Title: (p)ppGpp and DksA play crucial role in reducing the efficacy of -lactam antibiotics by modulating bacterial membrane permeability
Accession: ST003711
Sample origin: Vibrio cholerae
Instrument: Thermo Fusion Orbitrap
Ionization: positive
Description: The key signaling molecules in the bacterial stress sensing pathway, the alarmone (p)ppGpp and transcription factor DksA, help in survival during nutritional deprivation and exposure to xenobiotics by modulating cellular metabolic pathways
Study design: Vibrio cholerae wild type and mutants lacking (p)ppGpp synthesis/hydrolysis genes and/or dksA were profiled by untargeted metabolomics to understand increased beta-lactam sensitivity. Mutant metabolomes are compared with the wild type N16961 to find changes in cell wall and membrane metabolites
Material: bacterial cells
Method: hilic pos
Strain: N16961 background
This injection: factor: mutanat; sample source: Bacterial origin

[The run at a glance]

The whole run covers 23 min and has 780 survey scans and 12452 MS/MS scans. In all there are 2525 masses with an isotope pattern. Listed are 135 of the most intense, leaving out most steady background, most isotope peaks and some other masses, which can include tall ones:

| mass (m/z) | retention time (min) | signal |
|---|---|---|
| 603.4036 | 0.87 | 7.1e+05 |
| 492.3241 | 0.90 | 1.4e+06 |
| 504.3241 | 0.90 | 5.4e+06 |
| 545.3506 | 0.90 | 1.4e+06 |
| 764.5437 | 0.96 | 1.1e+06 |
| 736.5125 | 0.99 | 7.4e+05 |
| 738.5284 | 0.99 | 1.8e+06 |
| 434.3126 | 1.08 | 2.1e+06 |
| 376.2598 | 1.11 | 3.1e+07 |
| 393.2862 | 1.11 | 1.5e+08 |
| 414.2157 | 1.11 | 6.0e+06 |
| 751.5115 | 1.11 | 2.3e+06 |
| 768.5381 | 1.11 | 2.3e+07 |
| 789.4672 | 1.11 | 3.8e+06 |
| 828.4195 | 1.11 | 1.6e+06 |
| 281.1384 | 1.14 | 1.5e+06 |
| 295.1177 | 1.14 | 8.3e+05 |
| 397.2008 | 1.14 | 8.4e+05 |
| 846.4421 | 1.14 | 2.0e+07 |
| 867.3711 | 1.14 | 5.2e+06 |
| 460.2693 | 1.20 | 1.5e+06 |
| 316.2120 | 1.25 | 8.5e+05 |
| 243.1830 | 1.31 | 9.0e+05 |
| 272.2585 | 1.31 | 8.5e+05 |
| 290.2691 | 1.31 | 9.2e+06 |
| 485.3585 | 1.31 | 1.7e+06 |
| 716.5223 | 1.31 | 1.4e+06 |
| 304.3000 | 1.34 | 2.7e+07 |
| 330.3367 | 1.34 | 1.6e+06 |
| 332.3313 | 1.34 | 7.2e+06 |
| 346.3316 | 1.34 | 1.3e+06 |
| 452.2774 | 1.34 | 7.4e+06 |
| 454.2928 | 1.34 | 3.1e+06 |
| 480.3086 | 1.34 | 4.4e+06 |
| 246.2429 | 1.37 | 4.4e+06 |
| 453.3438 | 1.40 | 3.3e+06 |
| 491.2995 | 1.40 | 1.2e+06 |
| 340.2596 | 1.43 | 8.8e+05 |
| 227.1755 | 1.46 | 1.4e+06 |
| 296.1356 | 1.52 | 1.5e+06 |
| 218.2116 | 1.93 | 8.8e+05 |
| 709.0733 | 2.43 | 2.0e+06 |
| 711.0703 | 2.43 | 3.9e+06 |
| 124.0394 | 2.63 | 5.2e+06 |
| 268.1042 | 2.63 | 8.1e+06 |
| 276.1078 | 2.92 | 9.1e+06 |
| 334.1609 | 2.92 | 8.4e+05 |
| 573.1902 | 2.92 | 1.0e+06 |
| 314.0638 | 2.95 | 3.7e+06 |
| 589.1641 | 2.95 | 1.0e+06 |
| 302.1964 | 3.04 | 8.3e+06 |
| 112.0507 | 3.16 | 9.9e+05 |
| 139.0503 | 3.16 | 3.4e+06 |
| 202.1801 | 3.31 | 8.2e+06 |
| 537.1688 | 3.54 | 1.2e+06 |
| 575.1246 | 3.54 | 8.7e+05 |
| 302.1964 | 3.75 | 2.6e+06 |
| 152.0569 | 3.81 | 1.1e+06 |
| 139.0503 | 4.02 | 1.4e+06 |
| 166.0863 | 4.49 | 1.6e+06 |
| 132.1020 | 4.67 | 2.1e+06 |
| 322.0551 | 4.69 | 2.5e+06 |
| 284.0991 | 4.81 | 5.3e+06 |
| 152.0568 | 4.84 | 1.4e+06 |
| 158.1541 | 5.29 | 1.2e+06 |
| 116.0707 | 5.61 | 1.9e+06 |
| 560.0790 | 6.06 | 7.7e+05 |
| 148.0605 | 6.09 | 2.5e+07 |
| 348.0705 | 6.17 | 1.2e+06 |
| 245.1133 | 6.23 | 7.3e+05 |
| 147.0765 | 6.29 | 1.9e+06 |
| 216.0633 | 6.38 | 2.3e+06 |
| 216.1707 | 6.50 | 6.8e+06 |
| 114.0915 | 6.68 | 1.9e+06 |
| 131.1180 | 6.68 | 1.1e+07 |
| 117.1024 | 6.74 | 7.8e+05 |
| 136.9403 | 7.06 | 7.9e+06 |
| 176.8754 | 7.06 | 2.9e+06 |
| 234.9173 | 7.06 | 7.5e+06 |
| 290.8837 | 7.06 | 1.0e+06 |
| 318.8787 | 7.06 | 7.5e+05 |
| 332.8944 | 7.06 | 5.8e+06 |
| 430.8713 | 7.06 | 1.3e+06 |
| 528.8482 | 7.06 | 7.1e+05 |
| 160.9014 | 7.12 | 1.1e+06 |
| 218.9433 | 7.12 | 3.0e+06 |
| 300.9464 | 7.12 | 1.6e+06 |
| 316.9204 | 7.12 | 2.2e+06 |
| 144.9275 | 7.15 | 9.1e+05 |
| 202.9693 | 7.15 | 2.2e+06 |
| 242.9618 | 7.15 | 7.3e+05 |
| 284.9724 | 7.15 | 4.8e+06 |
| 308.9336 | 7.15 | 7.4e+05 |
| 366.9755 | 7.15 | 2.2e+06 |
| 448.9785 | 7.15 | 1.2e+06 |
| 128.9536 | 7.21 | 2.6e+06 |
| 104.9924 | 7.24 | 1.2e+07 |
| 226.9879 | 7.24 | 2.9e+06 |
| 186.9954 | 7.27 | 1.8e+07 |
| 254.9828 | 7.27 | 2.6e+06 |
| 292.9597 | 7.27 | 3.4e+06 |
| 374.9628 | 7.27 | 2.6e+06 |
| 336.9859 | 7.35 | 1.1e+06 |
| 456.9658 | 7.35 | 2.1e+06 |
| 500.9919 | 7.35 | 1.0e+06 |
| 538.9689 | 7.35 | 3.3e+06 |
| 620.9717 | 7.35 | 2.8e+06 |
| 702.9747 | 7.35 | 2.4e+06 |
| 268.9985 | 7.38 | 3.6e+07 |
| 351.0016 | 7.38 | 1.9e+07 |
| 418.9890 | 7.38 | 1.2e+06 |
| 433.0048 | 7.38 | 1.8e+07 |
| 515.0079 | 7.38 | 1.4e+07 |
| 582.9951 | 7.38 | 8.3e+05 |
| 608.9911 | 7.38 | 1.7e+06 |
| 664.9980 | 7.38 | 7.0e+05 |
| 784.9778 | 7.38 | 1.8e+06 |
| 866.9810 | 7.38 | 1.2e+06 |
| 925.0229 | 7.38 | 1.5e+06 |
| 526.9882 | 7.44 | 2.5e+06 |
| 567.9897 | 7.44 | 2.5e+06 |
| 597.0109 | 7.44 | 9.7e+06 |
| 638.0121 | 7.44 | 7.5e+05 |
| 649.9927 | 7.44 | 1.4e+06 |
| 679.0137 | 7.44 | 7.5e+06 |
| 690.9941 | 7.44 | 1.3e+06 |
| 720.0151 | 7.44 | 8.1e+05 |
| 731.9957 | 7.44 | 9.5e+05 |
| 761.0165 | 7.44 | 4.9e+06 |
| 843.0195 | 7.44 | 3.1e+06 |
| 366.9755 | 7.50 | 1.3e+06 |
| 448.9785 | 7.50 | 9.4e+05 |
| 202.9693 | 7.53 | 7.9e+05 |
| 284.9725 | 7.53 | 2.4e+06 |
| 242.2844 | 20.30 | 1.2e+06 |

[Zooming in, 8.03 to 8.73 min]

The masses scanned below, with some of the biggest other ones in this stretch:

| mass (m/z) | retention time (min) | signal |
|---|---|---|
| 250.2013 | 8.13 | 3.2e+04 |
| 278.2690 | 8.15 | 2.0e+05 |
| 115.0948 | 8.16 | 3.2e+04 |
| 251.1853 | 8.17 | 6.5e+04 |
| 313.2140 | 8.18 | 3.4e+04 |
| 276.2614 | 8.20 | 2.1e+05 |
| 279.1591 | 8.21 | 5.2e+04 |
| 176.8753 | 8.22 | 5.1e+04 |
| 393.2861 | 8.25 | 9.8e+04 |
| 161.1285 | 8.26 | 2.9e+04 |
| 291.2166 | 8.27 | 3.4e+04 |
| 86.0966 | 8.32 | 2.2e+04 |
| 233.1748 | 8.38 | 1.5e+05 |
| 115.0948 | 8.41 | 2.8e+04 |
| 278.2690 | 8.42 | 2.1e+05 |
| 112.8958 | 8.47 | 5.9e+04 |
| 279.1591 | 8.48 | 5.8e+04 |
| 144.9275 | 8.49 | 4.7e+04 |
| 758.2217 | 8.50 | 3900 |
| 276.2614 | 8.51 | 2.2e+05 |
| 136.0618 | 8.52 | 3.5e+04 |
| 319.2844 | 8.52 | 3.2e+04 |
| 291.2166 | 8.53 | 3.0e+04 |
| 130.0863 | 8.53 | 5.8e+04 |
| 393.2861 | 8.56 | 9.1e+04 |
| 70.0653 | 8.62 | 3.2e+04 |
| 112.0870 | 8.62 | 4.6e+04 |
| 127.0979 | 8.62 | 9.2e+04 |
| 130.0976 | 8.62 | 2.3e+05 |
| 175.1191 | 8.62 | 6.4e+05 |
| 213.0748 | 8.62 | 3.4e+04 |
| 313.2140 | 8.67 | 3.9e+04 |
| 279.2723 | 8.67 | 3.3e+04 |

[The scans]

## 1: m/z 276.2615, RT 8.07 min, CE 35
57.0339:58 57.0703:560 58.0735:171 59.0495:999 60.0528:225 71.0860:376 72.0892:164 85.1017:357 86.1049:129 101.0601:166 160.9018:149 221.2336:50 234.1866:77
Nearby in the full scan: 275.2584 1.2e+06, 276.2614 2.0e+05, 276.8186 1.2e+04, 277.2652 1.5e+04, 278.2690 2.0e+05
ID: Ion C16H35O3+, likely [M+H]+ of C16H34O3; structure open. What was isolated is the M+1 isotope of that ion. Estimated probability 0.92.

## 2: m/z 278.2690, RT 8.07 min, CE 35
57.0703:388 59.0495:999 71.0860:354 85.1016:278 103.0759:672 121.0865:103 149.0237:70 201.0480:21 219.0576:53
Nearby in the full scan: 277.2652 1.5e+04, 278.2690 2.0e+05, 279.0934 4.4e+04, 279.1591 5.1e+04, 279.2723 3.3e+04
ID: Tentatively 1-[2-(2-methoxyethoxy)ethoxy]decane, CCCCCCCCCCOCCOCCOC or a related isomer (C15H32O3, [M+NH4]+). Estimated probability 0.52.
Peak formulas, by exact mass: 121.0865 C5H13O3+ | 103.0759 C5H11O2+ | 85.1016 C6H13+ | 71.0860 C5H11+ | 59.0495 C3H7O+ | 57.0703 C4H9+

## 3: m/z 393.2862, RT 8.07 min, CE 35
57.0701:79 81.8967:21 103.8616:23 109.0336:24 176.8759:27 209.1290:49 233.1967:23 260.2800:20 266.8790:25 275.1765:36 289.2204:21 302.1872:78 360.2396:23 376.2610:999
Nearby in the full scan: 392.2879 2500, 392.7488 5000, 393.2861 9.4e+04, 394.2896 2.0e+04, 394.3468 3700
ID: Tentatively CC(C)(C)C(=O)Nc1cc(NC(=O)C(C)(C)C)cc(NC(=O)C(C)(C)C)c1 or a related isomer (C21H33N3O3, [M+NH4]+). Estimated probability 0.51.
Chance of each structure for C21H33N3O3 [M+NH4]+: CC(C)(C)C(=O)Nc1cc(NC(=O)C(C)(C)C)cc(NC(=O)C(C)(C)C)c1: 0.42 | something else: 0.58
Peak formulas, by exact mass: 376.2610 C21H34N3O3+ (loss of NH3) | 209.1290 C11H17N2O2+ | 57.0701 C4H9+

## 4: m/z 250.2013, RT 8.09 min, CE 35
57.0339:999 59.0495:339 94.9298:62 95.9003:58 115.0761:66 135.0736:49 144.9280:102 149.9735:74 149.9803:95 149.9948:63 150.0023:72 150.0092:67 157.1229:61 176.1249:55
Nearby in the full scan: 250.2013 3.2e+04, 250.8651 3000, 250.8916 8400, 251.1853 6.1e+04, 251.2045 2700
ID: Ion C12H28NO4+, likely [M+NH4]+ of C12H24O4; structure open. This scan alone may not settle the call. Estimated probability 0.76.
Chance of each structure for C12H24O4 [M+NH4]+: C=CCOCC(C)OCC(C)OCC(C)O: 0.31 | 2-[2-(2-prop-2-enoxypropoxy)propoxy]propan-1-ol, C=CCOC(C)COC(C)COC(C)CO: 0.07 | something else: 0.62
Peak formulas, by exact mass: 157.1229 C9H17O2+ | 115.0761 C6H11O2+ | 59.0495 C3H7O+ | 57.0339 C3H5O+

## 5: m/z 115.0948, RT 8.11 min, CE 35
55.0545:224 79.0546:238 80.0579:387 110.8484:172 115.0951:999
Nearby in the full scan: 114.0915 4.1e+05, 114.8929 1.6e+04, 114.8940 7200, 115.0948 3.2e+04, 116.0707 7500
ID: Composition C6H12NO+; not identified further. What was isolated is the M+1 isotope of that ion. The spectrum may be mixed.

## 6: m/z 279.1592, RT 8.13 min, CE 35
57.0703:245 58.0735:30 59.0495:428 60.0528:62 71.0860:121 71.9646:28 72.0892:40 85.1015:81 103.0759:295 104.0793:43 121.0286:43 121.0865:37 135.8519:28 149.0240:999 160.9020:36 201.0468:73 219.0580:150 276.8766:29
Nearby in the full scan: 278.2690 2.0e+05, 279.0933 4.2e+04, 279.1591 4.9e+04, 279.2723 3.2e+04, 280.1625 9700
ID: Ion C16H23O4+, likely [M+H]+ of C16H22O4; structure open. Estimated probability 0.80. The spectrum may be mixed.
Chance of each structure for C16H22O4 [M+H]+: Dibutyl phthalate, CCCCOC(=O)c1ccccc1C(=O)OCCCC: 0.34 | Octyl hydrogen phthalate, CCCCCCCCOC(=O)c1ccccc1C(=O)O: 0.11 | Diisobutyl phthalate, CC(C)COC(=O)c1ccccc1C(=O)OCC(C)C: 0.06 | something else: 0.49
Peak formulas, by exact mass: 149.0240 C8H5O3+ | 121.0286 C7H5O2+ | 103.0759 C5H11O2+ | 85.1015 C6H13+ | 71.0860 C5H11+ | 59.0495 C3H7O+ | 57.0703 C4H9+

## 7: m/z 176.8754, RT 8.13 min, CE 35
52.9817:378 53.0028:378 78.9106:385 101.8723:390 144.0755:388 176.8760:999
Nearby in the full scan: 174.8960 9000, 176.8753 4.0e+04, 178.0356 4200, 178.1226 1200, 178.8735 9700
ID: Reads as inorganic or metal-containing ion. Estimated probability 0.65.

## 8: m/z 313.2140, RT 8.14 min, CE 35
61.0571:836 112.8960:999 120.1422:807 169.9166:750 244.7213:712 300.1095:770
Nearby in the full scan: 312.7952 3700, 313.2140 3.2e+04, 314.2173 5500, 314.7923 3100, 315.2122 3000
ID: Composition C16H34KO3+; not identified further. This ion alone may not settle the call. Some main peaks are unassigned, so the spectrum may be mixed.

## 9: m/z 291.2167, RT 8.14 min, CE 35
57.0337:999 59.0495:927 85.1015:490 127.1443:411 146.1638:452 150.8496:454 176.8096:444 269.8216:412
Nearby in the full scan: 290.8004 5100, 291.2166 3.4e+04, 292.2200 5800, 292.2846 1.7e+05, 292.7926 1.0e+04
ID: Tentative composition C15H31O5+. Estimated probability 0.52.
Peak formulas, by exact mass: 85.1015 C6H13+ | 59.0495 C3H7O+ | 57.0337 C3H5O+

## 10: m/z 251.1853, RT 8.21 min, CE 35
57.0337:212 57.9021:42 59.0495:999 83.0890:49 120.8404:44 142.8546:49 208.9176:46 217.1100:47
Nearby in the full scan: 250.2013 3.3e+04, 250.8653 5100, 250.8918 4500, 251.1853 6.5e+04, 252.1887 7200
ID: Tentatively Tetrapropylene glycol, CC(O)COC(C)COC(C)COC(C)CO (C12H26O5, [M+H]+). Estimated probability 0.67. Class: Organooxygen compounds.
Chance of each structure for C12H26O5 [M+H]+: Tetrapropylene glycol, CC(O)COC(C)COC(C)COC(C)CO: 0.67 | CC(O)COC(C)COCC(C)OCC(C)O: 0.04 | something else: 0.29
Peak formulas, by exact mass: 59.0495 C3H7O+ | 57.0337 C3H5O+

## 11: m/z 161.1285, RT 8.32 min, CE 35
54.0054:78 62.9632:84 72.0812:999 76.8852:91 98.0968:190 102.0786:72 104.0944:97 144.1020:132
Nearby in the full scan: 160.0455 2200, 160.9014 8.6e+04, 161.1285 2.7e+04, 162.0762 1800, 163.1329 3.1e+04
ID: Composition C7H17N2O2+; not identified further. Estimated probability 1.00.
Peak formulas, by exact mass: 144.1020 C7H14NO2+ (loss of NH3) | 98.0968 C6H12N+ (loss of CH5NO2) | 72.0812 C4H10N+ (loss of C3H7NO2)

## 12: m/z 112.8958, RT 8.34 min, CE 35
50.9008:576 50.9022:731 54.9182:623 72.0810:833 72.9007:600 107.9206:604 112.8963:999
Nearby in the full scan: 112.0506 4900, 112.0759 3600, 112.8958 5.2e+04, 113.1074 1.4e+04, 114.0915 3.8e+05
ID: Reads as inorganic or metal-containing ion. Estimated probability 0.65.

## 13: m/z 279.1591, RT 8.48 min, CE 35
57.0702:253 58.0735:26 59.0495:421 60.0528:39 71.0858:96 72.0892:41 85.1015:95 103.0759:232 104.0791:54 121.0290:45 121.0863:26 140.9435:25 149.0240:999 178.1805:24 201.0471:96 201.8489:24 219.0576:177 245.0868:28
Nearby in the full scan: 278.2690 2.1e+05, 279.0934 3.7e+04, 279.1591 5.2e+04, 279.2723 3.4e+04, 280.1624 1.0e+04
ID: Ion C16H23O4+, likely [M+H]+ of C16H22O4; structure open. Estimated probability 0.78. Class: Benzene and substituted derivatives. The spectrum may be mixed.
Chance of each structure for C16H22O4 [M+H]+: Dibutyl phthalate, CCCCOC(=O)c1ccccc1C(=O)OCCCC: 0.25 | Octyl hydrogen phthalate, CCCCCCCCOC(=O)c1ccccc1C(=O)O: 0.09 | Diisobutyl phthalate, CC(C)COC(=O)c1ccccc1C(=O)OCC(C)C: 0.08 | something else: 0.58
Peak formulas, by exact mass: 149.0240 C8H5O3+ | 121.0290 C7H5O2+ | 103.0759 C5H11O2+ | 85.1015 C6H13+ | 71.0858 C5H11+ | 59.0495 C3H7O+ | 57.0702 C4H9+

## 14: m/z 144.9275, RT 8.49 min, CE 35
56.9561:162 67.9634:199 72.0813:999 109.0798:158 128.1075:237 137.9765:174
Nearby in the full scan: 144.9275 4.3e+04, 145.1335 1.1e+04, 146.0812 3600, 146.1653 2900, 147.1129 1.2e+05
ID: Formula: undetermined. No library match.

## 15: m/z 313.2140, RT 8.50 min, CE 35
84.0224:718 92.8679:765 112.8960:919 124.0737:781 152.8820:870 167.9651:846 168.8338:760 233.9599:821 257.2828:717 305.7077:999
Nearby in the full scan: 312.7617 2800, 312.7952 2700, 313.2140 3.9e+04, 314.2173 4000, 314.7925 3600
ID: Composition C16H34KO3+; not identified further. This ion alone may not settle the call. Some main peaks are unassigned, so the spectrum may be mixed.

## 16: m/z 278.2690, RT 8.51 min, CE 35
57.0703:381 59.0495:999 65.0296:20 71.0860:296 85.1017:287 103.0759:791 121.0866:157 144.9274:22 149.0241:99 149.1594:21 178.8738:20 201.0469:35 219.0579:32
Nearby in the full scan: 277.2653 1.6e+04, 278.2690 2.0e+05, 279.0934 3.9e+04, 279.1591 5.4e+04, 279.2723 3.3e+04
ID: Tentatively 1-[2-(2-methoxyethoxy)ethoxy]decane, CCCCCCCCCCOCCOCCOC or a related isomer (C15H32O3, [M+NH4]+). Estimated probability 0.52. Class: Organooxygen compounds.
Peak formulas, by exact mass: 121.0866 C5H13O3+ | 103.0759 C5H11O2+ | 85.1017 C6H13+ | 71.0860 C5H11+ | 59.0495 C3H7O+ | 57.0703 C4H9+

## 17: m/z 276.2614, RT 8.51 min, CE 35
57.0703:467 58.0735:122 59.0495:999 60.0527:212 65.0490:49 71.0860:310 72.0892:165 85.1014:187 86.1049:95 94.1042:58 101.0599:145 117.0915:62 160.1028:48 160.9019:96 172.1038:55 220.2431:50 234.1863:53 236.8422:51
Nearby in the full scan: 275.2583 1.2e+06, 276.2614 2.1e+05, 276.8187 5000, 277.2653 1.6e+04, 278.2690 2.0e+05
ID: Ion C16H35O3+, likely [M+H]+ of C16H34O3; structure open. What was isolated is the M+1 isotope of that ion. Estimated probability 0.92.

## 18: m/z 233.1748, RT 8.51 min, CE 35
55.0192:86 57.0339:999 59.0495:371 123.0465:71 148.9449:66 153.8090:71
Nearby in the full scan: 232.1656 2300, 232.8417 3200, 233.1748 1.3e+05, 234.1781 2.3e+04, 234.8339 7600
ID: Tentative composition C12H25O4+. Estimated probability 0.75.
Chance of each structure: Tetrapropylene glycol, CC(O)COC(C)COC(C)COC(C)CO as [M+H-H2O]+: 0.05 | 3-[3-(3-prop-2-enoxypropoxy)propoxy]propan-1-ol, C=CCOCCCOCCCOCCCO as [M+H]+: 0.05 | 4-butoxy-1,1-diethoxybutan-2-one, CCCCOCCC(=O)C(OCC)OCC as [M+H]+: 0.04 | CC=COC(C)COCC(C)OCC(C)O as [M+H]+ (in silico): 0.03 | something else: 0.83
Peak formulas, by exact mass: 59.0495 C3H7O+ | 57.0339 C3H5O+

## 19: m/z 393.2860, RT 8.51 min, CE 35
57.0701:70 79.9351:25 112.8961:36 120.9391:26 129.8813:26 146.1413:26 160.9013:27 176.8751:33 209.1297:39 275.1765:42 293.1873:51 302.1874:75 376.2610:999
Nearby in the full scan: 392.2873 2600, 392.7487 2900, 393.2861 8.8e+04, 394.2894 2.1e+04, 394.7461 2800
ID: Tentatively CC(C)(C)C(=O)Nc1cc(NC(=O)C(C)(C)C)cc(NC(=O)C(C)(C)C)c1 or a related isomer (C21H33N3O3, [M+NH4]+). Estimated probability 0.51.
Chance of each structure for C21H33N3O3 [M+NH4]+: CC(C)(C)C(=O)Nc1cc(NC(=O)C(C)(C)C)cc(NC(=O)C(C)(C)C)c1: 0.43 | something else: 0.57
Peak formulas, by exact mass: 376.2610 C21H34N3O3+ (loss of NH3) | 293.1873 C16H25N2O3+ | 275.1765 C16H23N2O2+ | 57.0701 C4H9+

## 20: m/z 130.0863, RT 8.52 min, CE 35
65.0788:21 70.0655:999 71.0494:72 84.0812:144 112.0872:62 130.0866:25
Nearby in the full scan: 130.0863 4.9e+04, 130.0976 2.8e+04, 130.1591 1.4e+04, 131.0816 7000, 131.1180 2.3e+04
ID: Ion C6H12NO2+, likely [M+H]+ of C6H11NO2; structure open. Estimated probability 0.87.
Peak formulas, by exact mass: 130.0866 precursor | 84.0812 C5H10N+ (loss of CH2O2) | 71.0494 C4H7O+ (loss of C2H5NO) | 70.0655 C4H8N+ (loss of C2H4O2)

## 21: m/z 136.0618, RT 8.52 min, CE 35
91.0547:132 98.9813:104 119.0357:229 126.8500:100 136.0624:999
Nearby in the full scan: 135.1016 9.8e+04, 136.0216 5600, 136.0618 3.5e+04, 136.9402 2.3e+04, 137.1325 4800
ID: Composition C5H6N5+; not identified further.

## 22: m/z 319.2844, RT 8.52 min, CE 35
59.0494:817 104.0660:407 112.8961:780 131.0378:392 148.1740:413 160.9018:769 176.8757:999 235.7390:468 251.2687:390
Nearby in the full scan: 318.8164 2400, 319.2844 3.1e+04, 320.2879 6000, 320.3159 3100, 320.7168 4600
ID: Tentative composition C18H39O4+. This ion alone may not settle the call. Some main peaks are unassigned, so the spectrum may be mixed.

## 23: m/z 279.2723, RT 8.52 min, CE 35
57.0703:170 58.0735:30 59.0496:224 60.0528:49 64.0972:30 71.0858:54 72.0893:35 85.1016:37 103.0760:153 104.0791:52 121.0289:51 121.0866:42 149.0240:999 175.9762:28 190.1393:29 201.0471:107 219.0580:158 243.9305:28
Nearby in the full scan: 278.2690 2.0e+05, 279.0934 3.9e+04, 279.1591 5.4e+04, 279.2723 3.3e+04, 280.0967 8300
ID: Composition C15H36NO3+; not identified further. What was isolated is the M+1 isotope of that ion. The spectrum may be mixed.

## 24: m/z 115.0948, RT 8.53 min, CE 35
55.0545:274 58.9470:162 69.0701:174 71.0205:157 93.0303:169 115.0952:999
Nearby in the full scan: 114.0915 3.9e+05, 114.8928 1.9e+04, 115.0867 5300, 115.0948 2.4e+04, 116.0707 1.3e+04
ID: Composition C6H12NO+; not identified further. What was isolated is the M+1 isotope of that ion. The spectrum may be mixed.

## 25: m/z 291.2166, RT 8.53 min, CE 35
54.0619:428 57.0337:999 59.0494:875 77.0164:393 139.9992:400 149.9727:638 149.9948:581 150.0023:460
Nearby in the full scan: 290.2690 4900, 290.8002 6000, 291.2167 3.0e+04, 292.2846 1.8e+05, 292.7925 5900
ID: Tentative composition C15H31O5+.

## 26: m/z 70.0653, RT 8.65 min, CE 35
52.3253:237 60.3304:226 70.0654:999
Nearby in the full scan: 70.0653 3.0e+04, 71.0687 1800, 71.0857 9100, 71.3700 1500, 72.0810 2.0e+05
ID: Tentative composition C4H8N+. May be an in-source fragment.

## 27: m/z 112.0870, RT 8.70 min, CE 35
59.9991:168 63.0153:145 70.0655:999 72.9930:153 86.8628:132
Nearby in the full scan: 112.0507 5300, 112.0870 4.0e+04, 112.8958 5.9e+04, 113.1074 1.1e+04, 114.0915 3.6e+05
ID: Composition C5H10N3+; not identified further. Estimated probability 0.99.
Peak formulas, by exact mass: 70.0655 C4H8N+ (loss of CH2N2)

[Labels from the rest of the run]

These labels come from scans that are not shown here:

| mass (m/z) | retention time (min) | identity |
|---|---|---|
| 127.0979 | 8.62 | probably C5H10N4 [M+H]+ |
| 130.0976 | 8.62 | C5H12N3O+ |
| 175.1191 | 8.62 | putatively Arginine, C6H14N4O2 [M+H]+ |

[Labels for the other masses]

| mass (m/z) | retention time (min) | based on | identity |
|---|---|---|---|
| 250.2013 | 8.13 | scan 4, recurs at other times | probably C12H24O4 [M+NH4]+ (perhaps background, or a peak's tail) |
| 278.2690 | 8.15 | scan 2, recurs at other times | tentatively 1-[2-(2-methoxyethoxy)ethoxy]decane or an isomer, C15H32O3 [M+NH4]+, usually a lab contaminant (perhaps background, or a peak's tail) |
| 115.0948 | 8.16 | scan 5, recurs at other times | perhaps an isotope peak of C6H12NO+ (perhaps background, or a peak's tail) |
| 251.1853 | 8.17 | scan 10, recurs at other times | tentatively Tetrapropylene glycol, C12H26O5 [M+H]+, usually a lab contaminant (perhaps background, or a peak's tail) |
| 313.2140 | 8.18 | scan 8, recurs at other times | probably C16H34KO3+ (the spectrum may be mixed) (perhaps background, or a peak's tail) |
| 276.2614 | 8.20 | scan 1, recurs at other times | perhaps an isotope peak of C16H35O3+ (perhaps background, or a peak's tail) |
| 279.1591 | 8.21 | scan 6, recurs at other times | probably C16H22O4 [M+H]+ (the spectrum may be mixed) (perhaps background, or a peak's tail) |
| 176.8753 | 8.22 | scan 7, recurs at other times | probably an inorganic or metal-containing ion (perhaps background, or a peak's tail) |
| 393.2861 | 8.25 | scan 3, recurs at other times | tentatively CC(C)(C)C(=O)Nc1cc(NC(=O)C(C)(C)C)cc(NC(=O)C(C)(C)C)c1 or an isomer, C21H33N3O3 [M+NH4]+, usually a lab contaminant (perhaps background, or a peak's tail) |
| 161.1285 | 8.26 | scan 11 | C7H17N2O2+ |
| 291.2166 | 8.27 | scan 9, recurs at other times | tentatively C15H31O5+ (perhaps background, or a peak's tail) |
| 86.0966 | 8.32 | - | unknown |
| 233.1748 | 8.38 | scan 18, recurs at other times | tentatively C12H25O4+ (perhaps background, or a peak's tail) |
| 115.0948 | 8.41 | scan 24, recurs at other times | perhaps an isotope peak of C6H12NO+ (perhaps background, or a peak's tail) |
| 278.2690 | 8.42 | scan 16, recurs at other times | tentatively 1-[2-(2-methoxyethoxy)ethoxy]decane or an isomer, C15H32O3 [M+NH4]+, usually a lab contaminant (perhaps background, or a peak's tail) |
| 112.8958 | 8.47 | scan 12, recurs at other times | probably an inorganic or metal-containing ion (perhaps background, or a peak's tail) |
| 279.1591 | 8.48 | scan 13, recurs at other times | probably C16H22O4 [M+H]+ (the spectrum may be mixed) (perhaps background, or a peak's tail) |
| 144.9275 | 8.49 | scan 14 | unknown |
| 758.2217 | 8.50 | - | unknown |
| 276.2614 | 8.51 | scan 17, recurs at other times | perhaps an isotope peak of C16H35O3+ (perhaps background, or a peak's tail) |
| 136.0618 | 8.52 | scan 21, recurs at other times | probably C5H6N5+ (perhaps background, or a peak's tail) |
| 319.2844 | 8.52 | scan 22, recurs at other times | tentatively C18H39O4+ (the spectrum may be mixed) (perhaps background, or a peak's tail) |
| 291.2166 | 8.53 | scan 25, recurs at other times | tentatively C15H31O5+ (perhaps background, or a peak's tail) |
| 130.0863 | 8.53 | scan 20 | probably C6H11NO2 [M+H]+ |
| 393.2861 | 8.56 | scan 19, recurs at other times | tentatively CC(C)(C)C(=O)Nc1cc(NC(=O)C(C)(C)C)cc(NC(=O)C(C)(C)C)c1 or an isomer, C21H33N3O3 [M+NH4]+, usually a lab contaminant (perhaps background, or a peak's tail) |
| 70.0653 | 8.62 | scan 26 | tentatively C4H8N+ |
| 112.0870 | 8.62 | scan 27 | C5H10N3+ |
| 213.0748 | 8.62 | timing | probably [M+K]+ of the molecule that gives 175.1191 (putatively Arginine) |
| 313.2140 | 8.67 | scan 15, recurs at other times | probably C16H34KO3+ (the spectrum may be mixed) (perhaps background, or a peak's tail) |
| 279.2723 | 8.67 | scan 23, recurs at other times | perhaps an isotope peak of C15H36NO3+ (perhaps background, or a peak's tail) |

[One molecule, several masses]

- At 8.62 min, 2 masses probably come from one molecule, putatively Arginine (C6H14N4O2): 175.1191 [M+H]+ and 213.0748 [M+K]+.